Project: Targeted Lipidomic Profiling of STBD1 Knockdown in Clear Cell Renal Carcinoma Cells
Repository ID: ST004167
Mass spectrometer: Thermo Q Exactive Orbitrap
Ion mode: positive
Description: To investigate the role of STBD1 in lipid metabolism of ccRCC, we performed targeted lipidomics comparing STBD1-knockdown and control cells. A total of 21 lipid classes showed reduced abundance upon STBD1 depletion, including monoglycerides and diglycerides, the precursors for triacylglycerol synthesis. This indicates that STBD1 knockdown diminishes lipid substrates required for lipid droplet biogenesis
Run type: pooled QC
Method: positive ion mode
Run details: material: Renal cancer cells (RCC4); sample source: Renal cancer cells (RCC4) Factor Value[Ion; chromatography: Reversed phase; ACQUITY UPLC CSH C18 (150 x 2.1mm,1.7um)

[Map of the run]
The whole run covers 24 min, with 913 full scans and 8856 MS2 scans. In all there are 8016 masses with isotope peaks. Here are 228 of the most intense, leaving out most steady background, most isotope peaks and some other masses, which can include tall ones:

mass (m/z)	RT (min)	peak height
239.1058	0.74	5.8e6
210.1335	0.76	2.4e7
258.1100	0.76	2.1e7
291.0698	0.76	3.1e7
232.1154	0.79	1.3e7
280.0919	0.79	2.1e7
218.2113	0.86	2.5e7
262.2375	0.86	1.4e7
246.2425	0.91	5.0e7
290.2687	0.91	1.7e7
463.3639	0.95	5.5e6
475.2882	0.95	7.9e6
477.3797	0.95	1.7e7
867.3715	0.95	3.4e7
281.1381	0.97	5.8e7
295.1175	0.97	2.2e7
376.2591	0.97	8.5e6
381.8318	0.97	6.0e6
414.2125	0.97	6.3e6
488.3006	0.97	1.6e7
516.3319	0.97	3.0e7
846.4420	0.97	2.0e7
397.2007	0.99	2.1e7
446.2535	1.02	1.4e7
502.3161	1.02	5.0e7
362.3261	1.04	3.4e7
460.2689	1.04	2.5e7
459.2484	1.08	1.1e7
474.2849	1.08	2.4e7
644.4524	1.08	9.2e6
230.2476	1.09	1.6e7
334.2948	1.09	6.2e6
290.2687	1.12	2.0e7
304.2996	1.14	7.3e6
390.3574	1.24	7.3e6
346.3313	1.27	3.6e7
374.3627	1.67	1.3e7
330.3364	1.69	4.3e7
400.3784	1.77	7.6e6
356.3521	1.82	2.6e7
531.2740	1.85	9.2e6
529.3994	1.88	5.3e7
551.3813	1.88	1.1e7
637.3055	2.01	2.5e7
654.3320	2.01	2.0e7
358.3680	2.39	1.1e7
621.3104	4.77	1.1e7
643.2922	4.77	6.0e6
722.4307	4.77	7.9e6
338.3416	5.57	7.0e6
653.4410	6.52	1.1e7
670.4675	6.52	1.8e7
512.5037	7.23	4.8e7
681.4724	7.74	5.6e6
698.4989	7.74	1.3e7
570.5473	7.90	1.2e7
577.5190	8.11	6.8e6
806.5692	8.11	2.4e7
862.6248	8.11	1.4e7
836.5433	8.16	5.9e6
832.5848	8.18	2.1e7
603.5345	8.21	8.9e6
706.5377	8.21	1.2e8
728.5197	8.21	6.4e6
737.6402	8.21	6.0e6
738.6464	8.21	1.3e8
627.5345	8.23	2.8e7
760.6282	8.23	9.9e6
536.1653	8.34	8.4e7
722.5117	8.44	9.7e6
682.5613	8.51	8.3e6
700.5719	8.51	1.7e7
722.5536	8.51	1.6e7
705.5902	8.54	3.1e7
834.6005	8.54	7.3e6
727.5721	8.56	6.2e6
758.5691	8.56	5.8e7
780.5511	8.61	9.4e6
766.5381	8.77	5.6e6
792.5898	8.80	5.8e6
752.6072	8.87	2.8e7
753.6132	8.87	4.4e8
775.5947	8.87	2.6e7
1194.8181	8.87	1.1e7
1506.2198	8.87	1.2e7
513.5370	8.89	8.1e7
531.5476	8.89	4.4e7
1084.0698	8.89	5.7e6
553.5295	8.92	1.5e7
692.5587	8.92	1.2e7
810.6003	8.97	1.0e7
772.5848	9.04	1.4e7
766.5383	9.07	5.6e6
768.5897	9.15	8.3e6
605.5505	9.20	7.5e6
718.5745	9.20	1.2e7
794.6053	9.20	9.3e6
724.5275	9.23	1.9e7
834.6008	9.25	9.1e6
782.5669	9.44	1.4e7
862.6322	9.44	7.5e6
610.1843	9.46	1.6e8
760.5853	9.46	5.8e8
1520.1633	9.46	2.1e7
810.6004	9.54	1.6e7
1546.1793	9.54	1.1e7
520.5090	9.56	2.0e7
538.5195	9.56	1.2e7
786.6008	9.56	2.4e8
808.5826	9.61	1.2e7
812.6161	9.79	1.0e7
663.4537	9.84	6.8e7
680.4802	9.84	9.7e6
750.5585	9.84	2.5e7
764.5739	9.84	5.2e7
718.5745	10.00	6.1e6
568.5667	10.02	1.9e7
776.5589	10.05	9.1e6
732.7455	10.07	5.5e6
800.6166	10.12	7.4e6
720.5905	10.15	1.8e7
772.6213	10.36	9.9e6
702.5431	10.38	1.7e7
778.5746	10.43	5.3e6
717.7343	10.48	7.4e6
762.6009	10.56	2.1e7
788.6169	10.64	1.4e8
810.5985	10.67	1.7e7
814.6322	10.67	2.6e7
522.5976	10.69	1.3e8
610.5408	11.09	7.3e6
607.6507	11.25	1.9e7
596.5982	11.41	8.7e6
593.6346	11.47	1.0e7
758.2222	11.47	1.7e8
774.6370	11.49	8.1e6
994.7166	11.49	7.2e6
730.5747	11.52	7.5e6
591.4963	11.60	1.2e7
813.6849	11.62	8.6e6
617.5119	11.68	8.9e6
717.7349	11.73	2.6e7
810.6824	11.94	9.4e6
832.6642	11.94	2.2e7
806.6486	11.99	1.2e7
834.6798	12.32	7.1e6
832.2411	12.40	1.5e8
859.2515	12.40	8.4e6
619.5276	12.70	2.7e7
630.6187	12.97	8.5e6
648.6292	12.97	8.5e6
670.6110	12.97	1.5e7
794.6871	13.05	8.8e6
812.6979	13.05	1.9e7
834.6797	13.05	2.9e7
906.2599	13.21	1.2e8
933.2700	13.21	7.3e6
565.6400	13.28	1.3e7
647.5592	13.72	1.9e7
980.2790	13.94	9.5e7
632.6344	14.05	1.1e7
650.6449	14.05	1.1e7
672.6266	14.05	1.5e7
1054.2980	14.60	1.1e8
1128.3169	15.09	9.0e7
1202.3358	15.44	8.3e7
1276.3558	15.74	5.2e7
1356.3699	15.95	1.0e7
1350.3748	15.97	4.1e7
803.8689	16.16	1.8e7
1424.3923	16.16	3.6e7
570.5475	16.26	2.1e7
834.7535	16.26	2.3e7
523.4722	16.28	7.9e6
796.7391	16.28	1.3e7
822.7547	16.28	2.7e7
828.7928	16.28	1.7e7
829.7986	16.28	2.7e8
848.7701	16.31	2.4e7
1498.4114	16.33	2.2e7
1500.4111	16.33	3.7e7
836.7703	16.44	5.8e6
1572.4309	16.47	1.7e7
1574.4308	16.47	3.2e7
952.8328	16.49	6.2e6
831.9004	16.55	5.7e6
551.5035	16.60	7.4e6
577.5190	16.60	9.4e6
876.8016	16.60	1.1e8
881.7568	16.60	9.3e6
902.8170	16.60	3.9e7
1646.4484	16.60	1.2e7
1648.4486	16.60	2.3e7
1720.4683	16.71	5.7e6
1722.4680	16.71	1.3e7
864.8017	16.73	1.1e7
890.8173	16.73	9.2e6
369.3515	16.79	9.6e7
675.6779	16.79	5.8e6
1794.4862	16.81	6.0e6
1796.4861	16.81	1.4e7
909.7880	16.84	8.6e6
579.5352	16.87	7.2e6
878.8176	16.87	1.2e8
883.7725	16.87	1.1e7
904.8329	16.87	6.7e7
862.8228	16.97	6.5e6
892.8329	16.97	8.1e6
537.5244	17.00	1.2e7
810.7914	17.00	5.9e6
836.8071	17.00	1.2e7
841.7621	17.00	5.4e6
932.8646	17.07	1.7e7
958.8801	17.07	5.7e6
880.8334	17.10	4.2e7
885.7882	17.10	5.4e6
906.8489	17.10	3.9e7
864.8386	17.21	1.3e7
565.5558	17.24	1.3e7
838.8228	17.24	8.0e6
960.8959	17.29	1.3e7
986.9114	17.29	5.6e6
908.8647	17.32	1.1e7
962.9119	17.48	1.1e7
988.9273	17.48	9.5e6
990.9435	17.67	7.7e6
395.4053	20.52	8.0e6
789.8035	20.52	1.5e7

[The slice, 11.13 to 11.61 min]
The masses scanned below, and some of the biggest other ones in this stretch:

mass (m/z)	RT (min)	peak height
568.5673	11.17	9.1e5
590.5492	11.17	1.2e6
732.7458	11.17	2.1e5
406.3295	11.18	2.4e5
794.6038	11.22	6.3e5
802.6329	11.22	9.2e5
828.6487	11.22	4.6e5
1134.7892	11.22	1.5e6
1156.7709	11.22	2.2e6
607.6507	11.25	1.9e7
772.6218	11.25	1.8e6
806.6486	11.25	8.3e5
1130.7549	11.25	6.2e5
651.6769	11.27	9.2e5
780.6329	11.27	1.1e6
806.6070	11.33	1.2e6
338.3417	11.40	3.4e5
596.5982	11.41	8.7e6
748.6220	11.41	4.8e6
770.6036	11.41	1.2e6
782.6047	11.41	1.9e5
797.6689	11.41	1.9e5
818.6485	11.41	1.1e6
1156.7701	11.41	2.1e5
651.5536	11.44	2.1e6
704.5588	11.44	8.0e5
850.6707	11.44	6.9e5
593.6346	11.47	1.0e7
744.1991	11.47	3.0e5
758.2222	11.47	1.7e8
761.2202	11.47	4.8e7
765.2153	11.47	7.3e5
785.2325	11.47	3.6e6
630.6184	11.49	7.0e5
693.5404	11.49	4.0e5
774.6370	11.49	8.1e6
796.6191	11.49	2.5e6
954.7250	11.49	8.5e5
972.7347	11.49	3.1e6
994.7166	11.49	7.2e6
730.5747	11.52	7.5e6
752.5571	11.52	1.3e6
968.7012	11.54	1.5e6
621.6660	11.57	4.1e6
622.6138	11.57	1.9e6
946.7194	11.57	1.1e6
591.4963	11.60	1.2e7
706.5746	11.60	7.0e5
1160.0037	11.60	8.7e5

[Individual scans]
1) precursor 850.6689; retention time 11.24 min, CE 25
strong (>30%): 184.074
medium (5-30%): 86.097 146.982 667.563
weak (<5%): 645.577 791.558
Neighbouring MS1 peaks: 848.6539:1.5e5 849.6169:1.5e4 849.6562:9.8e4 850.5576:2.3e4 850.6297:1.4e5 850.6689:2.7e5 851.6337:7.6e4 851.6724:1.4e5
Likely the lipid PC O-42:5 (C50H92NO7P, [M+H]+).
Fragment ions:
- m/z 184.074 C5H15NO4P+
- m/z 86.097 C5H12N+

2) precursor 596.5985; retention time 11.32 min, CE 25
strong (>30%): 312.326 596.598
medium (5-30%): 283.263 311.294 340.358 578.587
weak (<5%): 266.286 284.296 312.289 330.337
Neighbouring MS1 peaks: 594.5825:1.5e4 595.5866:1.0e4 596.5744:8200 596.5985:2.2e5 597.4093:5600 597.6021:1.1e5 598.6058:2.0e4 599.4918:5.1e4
The ion is C38H78NO3+.

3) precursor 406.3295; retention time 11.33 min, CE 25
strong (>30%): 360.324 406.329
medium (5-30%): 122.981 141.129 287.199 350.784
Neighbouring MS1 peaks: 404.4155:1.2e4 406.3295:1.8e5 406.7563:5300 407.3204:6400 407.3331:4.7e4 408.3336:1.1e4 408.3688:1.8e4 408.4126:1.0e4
Ion formula probably C23H45NNaO3+.

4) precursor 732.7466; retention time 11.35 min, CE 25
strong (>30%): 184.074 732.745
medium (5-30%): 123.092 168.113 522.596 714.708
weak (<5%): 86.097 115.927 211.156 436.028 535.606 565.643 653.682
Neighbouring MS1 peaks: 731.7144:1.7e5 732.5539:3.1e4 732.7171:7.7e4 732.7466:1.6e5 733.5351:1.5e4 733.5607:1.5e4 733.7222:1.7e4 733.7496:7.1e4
By mass alone: 123.092 C7H11N2+, 86.097 C5H12N+.

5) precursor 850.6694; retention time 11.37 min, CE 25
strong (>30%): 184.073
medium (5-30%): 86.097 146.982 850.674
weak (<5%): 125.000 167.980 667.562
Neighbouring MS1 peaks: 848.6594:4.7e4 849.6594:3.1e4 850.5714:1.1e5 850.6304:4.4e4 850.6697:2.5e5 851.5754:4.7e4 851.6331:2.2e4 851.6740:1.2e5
Likely the lipid PC O-42:5 (C50H92NO7P, [M+H]+).
Fragment ions:
- m/z 850.674 C50H93NO7P+ (precursor)
- m/z 184.073 C5H15NO4P+
- m/z 86.097 C5H12N+

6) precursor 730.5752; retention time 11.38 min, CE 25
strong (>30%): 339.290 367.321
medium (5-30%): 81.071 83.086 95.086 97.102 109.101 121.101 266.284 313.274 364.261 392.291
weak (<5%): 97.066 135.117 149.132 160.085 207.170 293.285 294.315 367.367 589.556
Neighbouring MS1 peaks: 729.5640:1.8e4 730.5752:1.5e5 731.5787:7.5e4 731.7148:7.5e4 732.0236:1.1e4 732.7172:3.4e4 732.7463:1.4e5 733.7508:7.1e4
The ion is C41H81NO7P+.

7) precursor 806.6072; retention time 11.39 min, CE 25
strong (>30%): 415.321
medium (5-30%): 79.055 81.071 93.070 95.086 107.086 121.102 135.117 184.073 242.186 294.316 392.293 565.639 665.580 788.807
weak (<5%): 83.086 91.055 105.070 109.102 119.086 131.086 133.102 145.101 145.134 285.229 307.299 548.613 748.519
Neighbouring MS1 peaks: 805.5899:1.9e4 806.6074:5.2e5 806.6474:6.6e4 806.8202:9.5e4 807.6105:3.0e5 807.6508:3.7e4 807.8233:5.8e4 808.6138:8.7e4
The ion is C47H85NO7P+.

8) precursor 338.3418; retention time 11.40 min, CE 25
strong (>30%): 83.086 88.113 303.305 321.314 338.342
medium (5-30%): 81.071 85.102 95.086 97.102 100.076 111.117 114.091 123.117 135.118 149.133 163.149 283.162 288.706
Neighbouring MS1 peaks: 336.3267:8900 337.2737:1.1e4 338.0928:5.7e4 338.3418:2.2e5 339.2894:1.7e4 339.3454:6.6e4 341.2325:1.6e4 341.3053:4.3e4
Tentatively the lipid FA 22:1 amide (C22H43NO, [M+H]+). This scan alone may not settle the call.
Fragment ions:
- m/z 338.342 C22H44NO+ (precursor)
- m/z 163.149 C12H19+
- m/z 149.133 C11H17+
- m/z 135.118 C10H15+
- m/z 123.117 C9H15+
- m/z 114.091 C6H12NO+
- m/z 111.117 C8H15+
- m/z 100.076 C5H10NO+
- m/z 97.102 C7H13+
- m/z 95.086 C7H11+
- m/z 88.113 C5H14N+
- m/z 85.102 C6H13+
- m/z 83.086 C6H11+
- m/z 81.071 C6H9+

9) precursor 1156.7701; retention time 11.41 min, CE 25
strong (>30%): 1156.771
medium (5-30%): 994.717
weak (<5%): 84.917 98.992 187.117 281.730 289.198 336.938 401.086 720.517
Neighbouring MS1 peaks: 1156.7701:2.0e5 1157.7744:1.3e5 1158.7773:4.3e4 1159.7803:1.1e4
Ion formula probably C60H111NNaO18+. This scan alone may not settle the call.
Structure candidates for C60H111NO18 [M+Na]+, most likely first:
- CCCCCCCCC=CCCCCCCCCCCCCCC(=O)NC(COC1OC(CO)C(OC2OC(CO)C(OC3OC(CO)C(O)C(O)C3O)C(O)C2O)C(O)C1O)C(O)C=CCCCCCCCCCCCCC, p=0.11
- iGb3Cer d18:1/24:1, CCCCCCCCC=CCCCCCCCCCCCCCC(=O)NC(COC1OC(CO)C(OC2OC(CO)C(O)C(OC3OC(CO)C(O)C(O)C3O)C2O)C(O)C1O)C(O)C=CCCCCCCCCCCCCC, p=0.09
- CCCC=CCCC=CC(O)C(COC1OC(CO)C(OC2OC(CO)C(OC3OC(CO)C(O)C(O)C3O)C(O)C2O)C(O)C1O)NC(=O)CCCCCCCCCCCCCCCCCCCCCCCCCCCCC, p=0.03
- something else, p=0.77

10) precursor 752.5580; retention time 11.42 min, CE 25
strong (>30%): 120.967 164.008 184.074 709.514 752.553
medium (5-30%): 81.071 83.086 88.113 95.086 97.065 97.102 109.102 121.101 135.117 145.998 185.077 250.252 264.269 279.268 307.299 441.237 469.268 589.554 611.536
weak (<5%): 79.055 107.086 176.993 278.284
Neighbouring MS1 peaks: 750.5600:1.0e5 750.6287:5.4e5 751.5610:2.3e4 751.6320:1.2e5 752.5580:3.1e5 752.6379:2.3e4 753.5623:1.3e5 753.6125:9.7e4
By mass alone: 135.117 C10H15+, 121.101 C9H13+, 109.102 C8H13+, 97.102 C7H13+, 97.065 C6H9O+, 95.086 C7H11+, 88.113 C5H14N+, 83.086 C6H11+, 81.071 C6H9+.

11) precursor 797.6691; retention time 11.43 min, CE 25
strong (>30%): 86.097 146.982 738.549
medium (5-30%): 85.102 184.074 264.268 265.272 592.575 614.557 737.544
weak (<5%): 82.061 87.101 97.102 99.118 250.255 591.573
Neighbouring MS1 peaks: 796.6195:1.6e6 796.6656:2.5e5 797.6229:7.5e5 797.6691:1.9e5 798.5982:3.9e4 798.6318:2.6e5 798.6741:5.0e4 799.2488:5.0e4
Ion formula probably C47H90NO8+. The selected precursor is its M+1 isotope peak. The spectrum may be mixed.

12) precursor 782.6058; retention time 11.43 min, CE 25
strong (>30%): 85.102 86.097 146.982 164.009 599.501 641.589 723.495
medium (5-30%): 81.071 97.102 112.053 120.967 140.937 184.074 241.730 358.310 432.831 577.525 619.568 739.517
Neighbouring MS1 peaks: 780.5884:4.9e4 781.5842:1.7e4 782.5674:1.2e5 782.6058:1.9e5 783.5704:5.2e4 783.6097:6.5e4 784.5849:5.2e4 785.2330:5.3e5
Neutral losses: C2H8NO4P to 641.589. By mass alone: 97.102 C7H13+, 86.097 C5H12N+, 85.102 C6H13+.

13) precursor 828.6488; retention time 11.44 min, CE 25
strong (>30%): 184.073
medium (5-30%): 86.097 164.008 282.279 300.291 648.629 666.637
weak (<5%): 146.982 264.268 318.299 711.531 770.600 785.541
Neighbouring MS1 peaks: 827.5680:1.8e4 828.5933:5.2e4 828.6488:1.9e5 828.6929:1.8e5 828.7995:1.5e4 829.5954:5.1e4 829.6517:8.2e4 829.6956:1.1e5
Ion formula probably C47H91NO8P+. The spectrum may be mixed.
Fragment ions:
- m/z 300.291 C18H38NO2+
- m/z 184.073 C5H15NO4P+
- m/z 86.097 C5H12N+

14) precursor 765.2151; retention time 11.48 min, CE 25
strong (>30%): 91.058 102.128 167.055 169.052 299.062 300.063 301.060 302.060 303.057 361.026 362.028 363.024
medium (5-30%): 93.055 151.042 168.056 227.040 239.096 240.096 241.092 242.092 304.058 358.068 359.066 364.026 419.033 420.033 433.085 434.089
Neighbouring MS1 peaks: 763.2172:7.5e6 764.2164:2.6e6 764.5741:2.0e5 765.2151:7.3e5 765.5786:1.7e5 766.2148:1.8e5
By mass alone: 168.056 C10H6N3+, 102.128 C6H16N+, 93.055 C3H9O3+.

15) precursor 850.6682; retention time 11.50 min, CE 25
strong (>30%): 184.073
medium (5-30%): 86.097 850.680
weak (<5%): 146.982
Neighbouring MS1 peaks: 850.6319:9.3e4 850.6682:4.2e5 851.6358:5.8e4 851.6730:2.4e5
Likely the lipid PC O-42:5 (C50H92NO7P, [M+H]+).
Fragment ions:
- m/z 850.680 C50H93NO7P+ (precursor)
- m/z 184.073 C5H15NO4P+
- m/z 86.097 C5H12N+

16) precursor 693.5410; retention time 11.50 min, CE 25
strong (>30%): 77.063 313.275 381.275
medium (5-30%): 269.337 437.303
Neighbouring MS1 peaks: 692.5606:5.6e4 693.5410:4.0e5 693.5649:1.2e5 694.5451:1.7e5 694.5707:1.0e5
Ion formula probably C43H74NaO5+. Another ion of the same compound would help confirm this.

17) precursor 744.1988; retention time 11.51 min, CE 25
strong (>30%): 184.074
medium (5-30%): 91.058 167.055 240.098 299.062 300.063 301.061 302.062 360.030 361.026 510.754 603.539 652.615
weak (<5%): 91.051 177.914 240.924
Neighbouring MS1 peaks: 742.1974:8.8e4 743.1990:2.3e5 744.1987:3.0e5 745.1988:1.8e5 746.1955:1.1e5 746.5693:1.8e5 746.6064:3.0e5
Formula candidates: C35H39ClN3O11S+ 0.13.

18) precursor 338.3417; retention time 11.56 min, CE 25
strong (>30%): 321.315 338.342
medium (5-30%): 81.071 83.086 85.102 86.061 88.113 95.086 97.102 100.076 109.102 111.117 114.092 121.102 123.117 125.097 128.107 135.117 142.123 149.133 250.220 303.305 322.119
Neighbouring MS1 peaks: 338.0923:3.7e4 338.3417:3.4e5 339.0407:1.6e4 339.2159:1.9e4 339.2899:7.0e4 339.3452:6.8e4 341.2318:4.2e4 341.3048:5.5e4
The ion is C22H44NO+.
Fragment ions:
- m/z 338.342 C22H44NO+ (precursor)
- m/z 303.305 C22H39+ (H2O + NH3 lost)
- m/z 149.133 C11H17+
- m/z 142.123 C8H16NO+ (C14H28 lost)
- m/z 135.117 C10H15+
- m/z 128.107 C7H14NO+
- m/z 125.097 C8H13O+
- m/z 123.117 C9H15+
- m/z 121.102 C9H13+
- m/z 114.092 C6H12NO+
- m/z 111.117 C8H15+
- m/z 109.102 C8H13+
- m/z 100.076 C5H10NO+
- m/z 97.102 C7H13+
- m/z 95.086 C7H11+
- m/z 88.113 C5H14N+
- m/z 86.061 C4H8NO+
- m/z 85.102 C6H13+
- m/z 83.086 C6H11+
- m/z 81.071 C6H9+

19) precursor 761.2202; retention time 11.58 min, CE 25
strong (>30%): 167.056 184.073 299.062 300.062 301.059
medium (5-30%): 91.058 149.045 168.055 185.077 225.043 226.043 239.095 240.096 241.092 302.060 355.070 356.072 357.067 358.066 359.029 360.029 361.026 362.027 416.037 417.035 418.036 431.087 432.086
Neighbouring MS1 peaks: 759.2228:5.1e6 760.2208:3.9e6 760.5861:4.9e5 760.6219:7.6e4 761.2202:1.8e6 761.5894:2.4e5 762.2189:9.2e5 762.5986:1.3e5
By mass alone: 149.045 C5H9O5+.

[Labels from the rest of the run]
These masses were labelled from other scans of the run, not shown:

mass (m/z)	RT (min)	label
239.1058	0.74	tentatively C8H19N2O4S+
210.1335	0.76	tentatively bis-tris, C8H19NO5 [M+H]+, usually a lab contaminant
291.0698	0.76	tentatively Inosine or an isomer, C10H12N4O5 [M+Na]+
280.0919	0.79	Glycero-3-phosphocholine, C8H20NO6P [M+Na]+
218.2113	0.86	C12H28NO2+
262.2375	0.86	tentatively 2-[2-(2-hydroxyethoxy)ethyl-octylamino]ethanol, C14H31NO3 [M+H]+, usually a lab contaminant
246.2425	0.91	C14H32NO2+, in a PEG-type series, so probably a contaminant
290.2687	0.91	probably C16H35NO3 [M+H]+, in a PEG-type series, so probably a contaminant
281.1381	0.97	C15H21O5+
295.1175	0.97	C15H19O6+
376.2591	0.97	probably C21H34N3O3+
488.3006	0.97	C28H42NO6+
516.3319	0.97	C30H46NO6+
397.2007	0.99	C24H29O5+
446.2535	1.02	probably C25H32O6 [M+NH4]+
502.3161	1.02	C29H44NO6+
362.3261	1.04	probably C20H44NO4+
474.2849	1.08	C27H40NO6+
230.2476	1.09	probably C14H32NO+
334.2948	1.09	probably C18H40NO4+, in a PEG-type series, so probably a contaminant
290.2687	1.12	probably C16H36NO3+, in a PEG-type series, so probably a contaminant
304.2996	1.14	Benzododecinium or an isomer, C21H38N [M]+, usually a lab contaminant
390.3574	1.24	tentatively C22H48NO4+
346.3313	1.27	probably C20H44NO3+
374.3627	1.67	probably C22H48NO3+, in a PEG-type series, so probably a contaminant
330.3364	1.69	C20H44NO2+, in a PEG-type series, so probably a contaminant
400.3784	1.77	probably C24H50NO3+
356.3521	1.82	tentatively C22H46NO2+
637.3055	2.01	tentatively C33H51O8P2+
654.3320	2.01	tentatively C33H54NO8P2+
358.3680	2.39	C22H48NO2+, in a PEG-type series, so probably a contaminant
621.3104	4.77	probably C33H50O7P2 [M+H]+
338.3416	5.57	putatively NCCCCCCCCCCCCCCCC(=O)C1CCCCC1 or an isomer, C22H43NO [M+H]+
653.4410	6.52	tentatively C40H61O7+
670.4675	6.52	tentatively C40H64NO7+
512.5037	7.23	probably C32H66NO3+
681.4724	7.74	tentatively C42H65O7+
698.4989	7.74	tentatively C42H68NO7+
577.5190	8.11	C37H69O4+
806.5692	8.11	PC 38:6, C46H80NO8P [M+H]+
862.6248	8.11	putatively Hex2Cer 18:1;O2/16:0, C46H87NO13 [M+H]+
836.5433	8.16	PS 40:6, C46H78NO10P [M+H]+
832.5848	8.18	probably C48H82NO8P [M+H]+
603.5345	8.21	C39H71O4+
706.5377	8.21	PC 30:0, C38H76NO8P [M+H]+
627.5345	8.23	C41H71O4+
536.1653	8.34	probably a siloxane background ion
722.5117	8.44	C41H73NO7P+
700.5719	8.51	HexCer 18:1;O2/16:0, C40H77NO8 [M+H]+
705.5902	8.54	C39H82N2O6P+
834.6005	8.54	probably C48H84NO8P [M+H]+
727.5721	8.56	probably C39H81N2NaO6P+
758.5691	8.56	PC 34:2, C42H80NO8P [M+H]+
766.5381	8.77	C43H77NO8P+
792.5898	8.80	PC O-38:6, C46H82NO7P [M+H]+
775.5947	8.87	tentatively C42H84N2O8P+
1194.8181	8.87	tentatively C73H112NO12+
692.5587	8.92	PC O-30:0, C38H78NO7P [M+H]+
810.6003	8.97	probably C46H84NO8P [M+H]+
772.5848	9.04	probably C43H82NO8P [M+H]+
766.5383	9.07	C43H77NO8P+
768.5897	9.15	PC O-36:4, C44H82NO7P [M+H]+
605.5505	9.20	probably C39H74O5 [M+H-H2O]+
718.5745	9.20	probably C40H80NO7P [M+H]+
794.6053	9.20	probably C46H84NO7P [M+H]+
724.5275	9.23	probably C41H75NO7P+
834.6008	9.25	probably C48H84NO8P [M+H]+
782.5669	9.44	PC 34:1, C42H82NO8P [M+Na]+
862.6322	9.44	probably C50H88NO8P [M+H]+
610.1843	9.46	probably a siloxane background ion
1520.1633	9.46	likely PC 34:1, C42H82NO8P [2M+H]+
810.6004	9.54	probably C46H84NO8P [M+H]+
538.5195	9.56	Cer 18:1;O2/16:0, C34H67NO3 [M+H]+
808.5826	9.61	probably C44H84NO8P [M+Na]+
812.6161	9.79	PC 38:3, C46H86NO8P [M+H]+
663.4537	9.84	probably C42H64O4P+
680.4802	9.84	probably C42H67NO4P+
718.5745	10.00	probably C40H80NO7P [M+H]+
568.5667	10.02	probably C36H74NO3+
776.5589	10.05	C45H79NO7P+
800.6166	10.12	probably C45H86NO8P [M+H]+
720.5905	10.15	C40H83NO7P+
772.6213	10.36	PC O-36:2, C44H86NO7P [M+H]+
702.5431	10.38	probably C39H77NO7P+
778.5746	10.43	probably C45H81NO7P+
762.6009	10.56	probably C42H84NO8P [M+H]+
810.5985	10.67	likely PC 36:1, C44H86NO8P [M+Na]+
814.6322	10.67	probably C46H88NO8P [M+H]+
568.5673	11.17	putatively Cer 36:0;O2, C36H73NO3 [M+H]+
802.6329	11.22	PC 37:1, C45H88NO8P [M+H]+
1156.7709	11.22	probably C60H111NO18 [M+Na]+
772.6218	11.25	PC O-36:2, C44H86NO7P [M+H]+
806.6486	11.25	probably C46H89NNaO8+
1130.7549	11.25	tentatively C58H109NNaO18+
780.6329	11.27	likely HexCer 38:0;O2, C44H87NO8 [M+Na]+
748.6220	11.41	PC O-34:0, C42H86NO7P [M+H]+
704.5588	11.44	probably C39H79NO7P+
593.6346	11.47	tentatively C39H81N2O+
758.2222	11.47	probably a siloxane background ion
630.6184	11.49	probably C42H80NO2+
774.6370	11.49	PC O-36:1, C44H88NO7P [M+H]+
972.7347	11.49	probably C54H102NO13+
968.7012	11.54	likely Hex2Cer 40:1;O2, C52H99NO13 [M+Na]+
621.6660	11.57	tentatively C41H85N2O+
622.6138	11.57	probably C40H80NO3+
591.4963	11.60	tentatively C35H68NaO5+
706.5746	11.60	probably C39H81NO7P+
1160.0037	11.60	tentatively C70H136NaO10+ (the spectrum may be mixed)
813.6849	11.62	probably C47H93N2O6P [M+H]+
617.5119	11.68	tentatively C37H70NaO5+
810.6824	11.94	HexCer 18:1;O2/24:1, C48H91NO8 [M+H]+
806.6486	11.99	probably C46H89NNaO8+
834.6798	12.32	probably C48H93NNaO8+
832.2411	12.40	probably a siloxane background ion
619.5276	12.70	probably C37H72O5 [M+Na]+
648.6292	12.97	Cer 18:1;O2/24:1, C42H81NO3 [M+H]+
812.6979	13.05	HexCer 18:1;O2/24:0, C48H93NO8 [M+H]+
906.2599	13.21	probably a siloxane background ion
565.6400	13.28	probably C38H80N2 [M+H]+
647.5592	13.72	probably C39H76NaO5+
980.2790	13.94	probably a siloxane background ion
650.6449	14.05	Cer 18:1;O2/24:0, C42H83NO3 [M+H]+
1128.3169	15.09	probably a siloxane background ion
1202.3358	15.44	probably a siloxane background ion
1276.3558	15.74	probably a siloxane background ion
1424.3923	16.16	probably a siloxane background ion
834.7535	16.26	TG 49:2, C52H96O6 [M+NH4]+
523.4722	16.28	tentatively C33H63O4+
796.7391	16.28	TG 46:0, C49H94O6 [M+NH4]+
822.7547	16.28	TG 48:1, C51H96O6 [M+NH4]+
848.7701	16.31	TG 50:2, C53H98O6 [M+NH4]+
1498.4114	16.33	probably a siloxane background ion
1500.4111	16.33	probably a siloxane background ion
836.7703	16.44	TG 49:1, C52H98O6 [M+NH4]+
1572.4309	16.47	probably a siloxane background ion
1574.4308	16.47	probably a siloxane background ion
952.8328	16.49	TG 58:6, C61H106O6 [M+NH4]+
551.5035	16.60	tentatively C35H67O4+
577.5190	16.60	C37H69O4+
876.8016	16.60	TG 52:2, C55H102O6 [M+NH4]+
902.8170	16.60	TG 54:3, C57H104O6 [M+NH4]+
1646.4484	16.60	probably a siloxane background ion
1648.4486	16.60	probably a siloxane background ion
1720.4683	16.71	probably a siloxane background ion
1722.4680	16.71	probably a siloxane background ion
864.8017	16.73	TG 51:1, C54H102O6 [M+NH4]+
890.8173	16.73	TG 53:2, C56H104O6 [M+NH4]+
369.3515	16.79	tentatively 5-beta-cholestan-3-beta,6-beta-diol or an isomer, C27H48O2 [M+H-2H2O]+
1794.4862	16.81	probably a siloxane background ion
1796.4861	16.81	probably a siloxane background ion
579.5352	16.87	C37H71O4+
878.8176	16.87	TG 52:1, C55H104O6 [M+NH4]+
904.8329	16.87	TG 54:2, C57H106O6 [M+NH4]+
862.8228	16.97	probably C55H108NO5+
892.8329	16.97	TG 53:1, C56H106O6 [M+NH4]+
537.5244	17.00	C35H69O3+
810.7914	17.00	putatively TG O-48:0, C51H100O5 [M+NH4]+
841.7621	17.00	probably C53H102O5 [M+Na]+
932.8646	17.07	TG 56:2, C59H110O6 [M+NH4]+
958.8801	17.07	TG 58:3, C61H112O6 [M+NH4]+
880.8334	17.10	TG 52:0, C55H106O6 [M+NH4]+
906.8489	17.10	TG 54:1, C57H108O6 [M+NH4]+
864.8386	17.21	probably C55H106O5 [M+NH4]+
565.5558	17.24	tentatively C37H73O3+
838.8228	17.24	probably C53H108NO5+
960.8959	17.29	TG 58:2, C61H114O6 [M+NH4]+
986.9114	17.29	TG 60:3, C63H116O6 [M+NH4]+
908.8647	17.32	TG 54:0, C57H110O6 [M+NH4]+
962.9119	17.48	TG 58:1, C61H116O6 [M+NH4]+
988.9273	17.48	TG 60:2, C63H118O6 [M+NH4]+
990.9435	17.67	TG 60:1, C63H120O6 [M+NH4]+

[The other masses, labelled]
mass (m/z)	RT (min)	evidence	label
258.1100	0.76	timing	probably [M+H]+ of the molecule that gives 280.0919 (Glycero-3-phosphocholine)
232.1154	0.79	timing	probably [M+Na]+ of the molecule that gives 210.1335 (tentatively bis-tris), usually a lab contaminant
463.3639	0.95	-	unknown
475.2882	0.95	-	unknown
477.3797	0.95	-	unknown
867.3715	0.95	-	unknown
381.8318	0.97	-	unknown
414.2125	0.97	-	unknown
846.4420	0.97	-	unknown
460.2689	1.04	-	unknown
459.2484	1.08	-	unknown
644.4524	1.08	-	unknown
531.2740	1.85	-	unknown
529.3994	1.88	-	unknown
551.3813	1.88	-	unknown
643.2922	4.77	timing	probably [M+Na]+ of the molecule that gives 621.3104 (C33H50O7P2)
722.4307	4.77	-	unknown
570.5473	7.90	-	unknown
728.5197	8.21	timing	probably [M+Na]+ of the molecule that gives 706.5377 (PC 30:0)
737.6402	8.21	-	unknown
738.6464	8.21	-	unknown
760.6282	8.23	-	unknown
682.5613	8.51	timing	probably [M+H-H2O]+ of the molecule that gives 700.5719 (HexCer 18:1;O2/16:0)
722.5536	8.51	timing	probably [M+Na]+ of the molecule that gives 700.5719 (HexCer 18:1;O2/16:0)
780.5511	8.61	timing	probably [M+Na]+ of the molecule that gives 758.5691 (PC 34:2)
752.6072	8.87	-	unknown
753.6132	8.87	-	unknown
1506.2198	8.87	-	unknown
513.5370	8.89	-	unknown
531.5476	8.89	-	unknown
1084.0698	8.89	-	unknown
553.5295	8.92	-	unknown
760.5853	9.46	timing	probably [M+H]+ of the molecule that gives 782.5669 (PC 34:1)
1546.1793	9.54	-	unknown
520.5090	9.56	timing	probably [M+H-H2O]+ of the molecule that gives 538.5195 (Cer 18:1;O2/16:0)
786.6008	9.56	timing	probably [M+H]+ of the molecule that gives 808.5826 (C44H84NO8P)
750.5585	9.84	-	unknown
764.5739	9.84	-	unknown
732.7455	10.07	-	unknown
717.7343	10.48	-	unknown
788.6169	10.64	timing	probably [M+H]+ of the molecule that gives 810.5985 (likely PC 36:1)
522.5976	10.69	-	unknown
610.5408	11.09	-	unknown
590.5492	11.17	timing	probably [M+Na]+ of the molecule that gives 568.5673 (putatively Cer 36:0;O2)
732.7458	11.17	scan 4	unknown
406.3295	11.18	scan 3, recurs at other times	tentatively C23H45NNaO3+ (perhaps background, or a peak's tail)
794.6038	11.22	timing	probably [M+Na]+ of the molecule that gives 772.6218 (PC O-36:2)
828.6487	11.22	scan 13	tentatively C47H91NO8P+ (the spectrum may be mixed)
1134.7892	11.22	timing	probably [M+H]+ of the molecule that gives 1156.7709 (C60H111NO18)
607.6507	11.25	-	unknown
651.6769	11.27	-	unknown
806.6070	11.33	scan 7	probably C47H85NO7P+
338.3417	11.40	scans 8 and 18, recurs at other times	tentatively FA 22:1 amide, C22H43NO [M+H]+, usually a lab contaminant (perhaps background, or a peak's tail)
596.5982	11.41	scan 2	probably C38H78NO3+
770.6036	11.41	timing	probably [M+Na]+ of the molecule that gives 748.6220 (PC O-34:0)
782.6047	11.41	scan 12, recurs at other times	unknown (perhaps background, or a peak's tail)
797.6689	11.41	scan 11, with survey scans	probably an isotope peak of 796.6656
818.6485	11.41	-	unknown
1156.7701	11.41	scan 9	tentatively C60H111NNaO18+
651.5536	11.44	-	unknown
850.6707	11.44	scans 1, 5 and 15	likely PC O-42:5, C50H92NO7P [M+H]+
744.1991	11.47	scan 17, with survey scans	probably an isotope peak of 743.1980
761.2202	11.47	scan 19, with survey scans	probably an isotope peak of 758.2222
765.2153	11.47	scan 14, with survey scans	probably an isotope peak of 762.2183
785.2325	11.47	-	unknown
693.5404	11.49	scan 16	tentatively C43H74NaO5+
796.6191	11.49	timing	probably [M+Na]+ of the molecule that gives 774.6370 (PC O-36:1)
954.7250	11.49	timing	probably [M+H-H2O]+ of the molecule that gives 972.7347 (C54H101NO13)
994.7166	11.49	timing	probably [M+Na]+ of the molecule that gives 972.7347 (C54H101NO13)
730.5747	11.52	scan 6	probably C41H81NO7P+
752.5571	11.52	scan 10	unknown
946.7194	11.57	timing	probably [M+H]+ of the molecule that gives 968.7012 (likely Hex2Cer 40:1;O2)
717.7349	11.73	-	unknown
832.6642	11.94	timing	probably [M+Na]+ of the molecule that gives 810.6824 (HexCer 18:1;O2/24:1)
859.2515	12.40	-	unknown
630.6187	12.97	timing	probably [M+H-H2O]+ of the molecule that gives 648.6292 (Cer 18:1;O2/24:1)
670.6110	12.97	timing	probably [M+Na]+ of the molecule that gives 648.6292 (Cer 18:1;O2/24:1)
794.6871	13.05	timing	probably [M+H-H2O]+ of the molecule that gives 812.6979 (HexCer 18:1;O2/24:0)
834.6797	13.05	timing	probably [M+Na]+ of the molecule that gives 812.6979 (HexCer 18:1;O2/24:0)
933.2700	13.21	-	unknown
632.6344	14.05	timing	probably [M+H-H2O]+ of the molecule that gives 650.6449 (Cer 18:1;O2/24:0)
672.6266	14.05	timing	probably [M+Na]+ of the molecule that gives 650.6449 (Cer 18:1;O2/24:0)
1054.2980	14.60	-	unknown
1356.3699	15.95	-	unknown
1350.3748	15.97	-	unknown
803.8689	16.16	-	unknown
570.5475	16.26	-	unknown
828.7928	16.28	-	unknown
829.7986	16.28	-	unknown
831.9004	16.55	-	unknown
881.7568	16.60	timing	probably [M+Na]+ of the molecule that gives 876.8016 (TG 52:2)
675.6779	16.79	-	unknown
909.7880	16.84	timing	probably [M+Na]+ of the molecule that gives 904.8329 (TG 54:2)
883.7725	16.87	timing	probably [M+Na]+ of the molecule that gives 878.8176 (TG 52:1)
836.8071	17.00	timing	probably [M+NH4]+ of the molecule that gives 841.7621 (C53H102O5)
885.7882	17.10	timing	probably [M+Na]+ of the molecule that gives 880.8334 (TG 52:0)
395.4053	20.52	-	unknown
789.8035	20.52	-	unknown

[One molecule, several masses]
- At 0.76 min, 2 masses probably come from one molecule, tentatively bis-tris (C8H19NO5), usually a lab contaminant: 210.1335 [M+H]+ and 232.1154 [M+Na]+.
- At 0.79 min, 2 masses probably come from one molecule, Glycero-3-phosphocholine (C8H20NO6P): 280.0919 [M+Na]+ and 258.1100 [M+H]+.
- At 4.77 min, 2 masses probably come from one molecule, C33H50O7P2: 621.3104 [M+H]+ and 643.2922 [M+Na]+.
- At 8.21 min, 2 masses probably come from one molecule, PC 30:0 (C38H76NO8P): 706.5377 [M+H]+ and 728.5197 [M+Na]+.
- At 8.51 min, 3 masses probably come from one molecule, HexCer 18:1;O2/16:0 (C40H77NO8): 700.5719 [M+H]+, 722.5536 [M+Na]+ and 682.5613 [M+H-H2O]+.
- At 8.56 min, 2 masses probably come from one molecule, PC 34:2 (C42H80NO8P): 758.5691 [M+H]+ and 780.5511 [M+Na]+.
- At 9.44 min, 2 masses probably come from one molecule, PC 34:1 (C42H82NO8P): 782.5669 [M+Na]+ and 760.5853 [M+H]+.
- At 9.56 min, 2 masses probably come from one molecule, Cer 18:1;O2/16:0 (C34H67NO3): 538.5195 [M+H]+ and 520.5090 [M+H-H2O]+.
- At 9.61 min, 2 masses probably come from one molecule, C44H84NO8P: 808.5826 [M+Na]+ and 786.6008 [M+H]+.
- At 10.67 min, 2 masses probably come from one molecule, likely PC 36:1 (C44H86NO8P): 810.5985 [M+Na]+ and 788.6169 [M+H]+.
- At 11.17 min, 2 masses probably come from one molecule, putatively Cer 36:0;O2 (C36H73NO3): 568.5673 [M+H]+ and 590.5492 [M+Na]+.
- At 11.22 min, 2 masses probably come from one molecule, C60H111NO18: 1156.7709 [M+Na]+ and 1134.7892 [M+H]+.
- At 11.25 min, 2 masses probably come from one molecule, PC O-36:2 (C44H86NO7P): 772.6218 [M+H]+ and 794.6038 [M+Na]+.
- At 11.41 min, 2 masses probably come from one molecule, PC O-34:0 (C42H86NO7P): 748.6220 [M+H]+ and 770.6036 [M+Na]+.
- At 11.49 min, 2 masses probably come from one molecule, PC O-36:1 (C44H88NO7P): 774.6370 [M+H]+ and 796.6191 [M+Na]+.
- At 11.49 min, 3 masses probably come from one molecule, C54H101NO13: 972.7347 [M+H]+, 994.7166 [M+Na]+ and 954.7250 [M+H-H2O]+.
- At 11.54 min, 2 masses probably come from one molecule, likely Hex2Cer 40:1;O2 (C52H99NO13): 968.7012 [M+Na]+ and 946.7194 [M+H]+.
- At 11.94 min, 2 masses probably come from one molecule, HexCer 18:1;O2/24:1 (C48H91NO8): 810.6824 [M+H]+ and 832.6642 [M+Na]+.
- At 12.97 min, 3 masses probably come from one molecule, Cer 18:1;O2/24:1 (C42H81NO3): 648.6292 [M+H]+, 670.6110 [M+Na]+ and 630.6187 [M+H-H2O]+.
- At 13.05 min, 3 masses probably come from one molecule, HexCer 18:1;O2/24:0 (C48H93NO8): 812.6979 [M+H]+, 834.6797 [M+Na]+ and 794.6871 [M+H-H2O]+.
- At 14.05 min, 3 masses probably come from one molecule, Cer 18:1;O2/24:0 (C42H83NO3): 650.6449 [M+H]+, 672.6266 [M+Na]+ and 632.6344 [M+H-H2O]+.
- At 16.60 min, 2 masses probably come from one molecule, TG 52:2 (C55H102O6): 876.8016 [M+NH4]+ and 881.7568 [M+Na]+.
- At 16.87 min, 2 masses probably come from one molecule, TG 52:1 (C55H104O6): 878.8176 [M+NH4]+ and 883.7725 [M+Na]+.
- At 16.87 min, 2 masses probably come from one molecule, TG 54:2 (C57H106O6): 904.8329 [M+NH4]+ and 909.7880 [M+Na]+.
- At 17.00 min, 2 masses probably come from one molecule, C53H102O5: 841.7621 [M+Na]+ and 836.8071 [M+NH4]+.
- At 17.10 min, 2 masses probably come from one molecule, TG 52:0 (C55H106O6): 880.8334 [M+NH4]+ and 885.7882 [M+Na]+.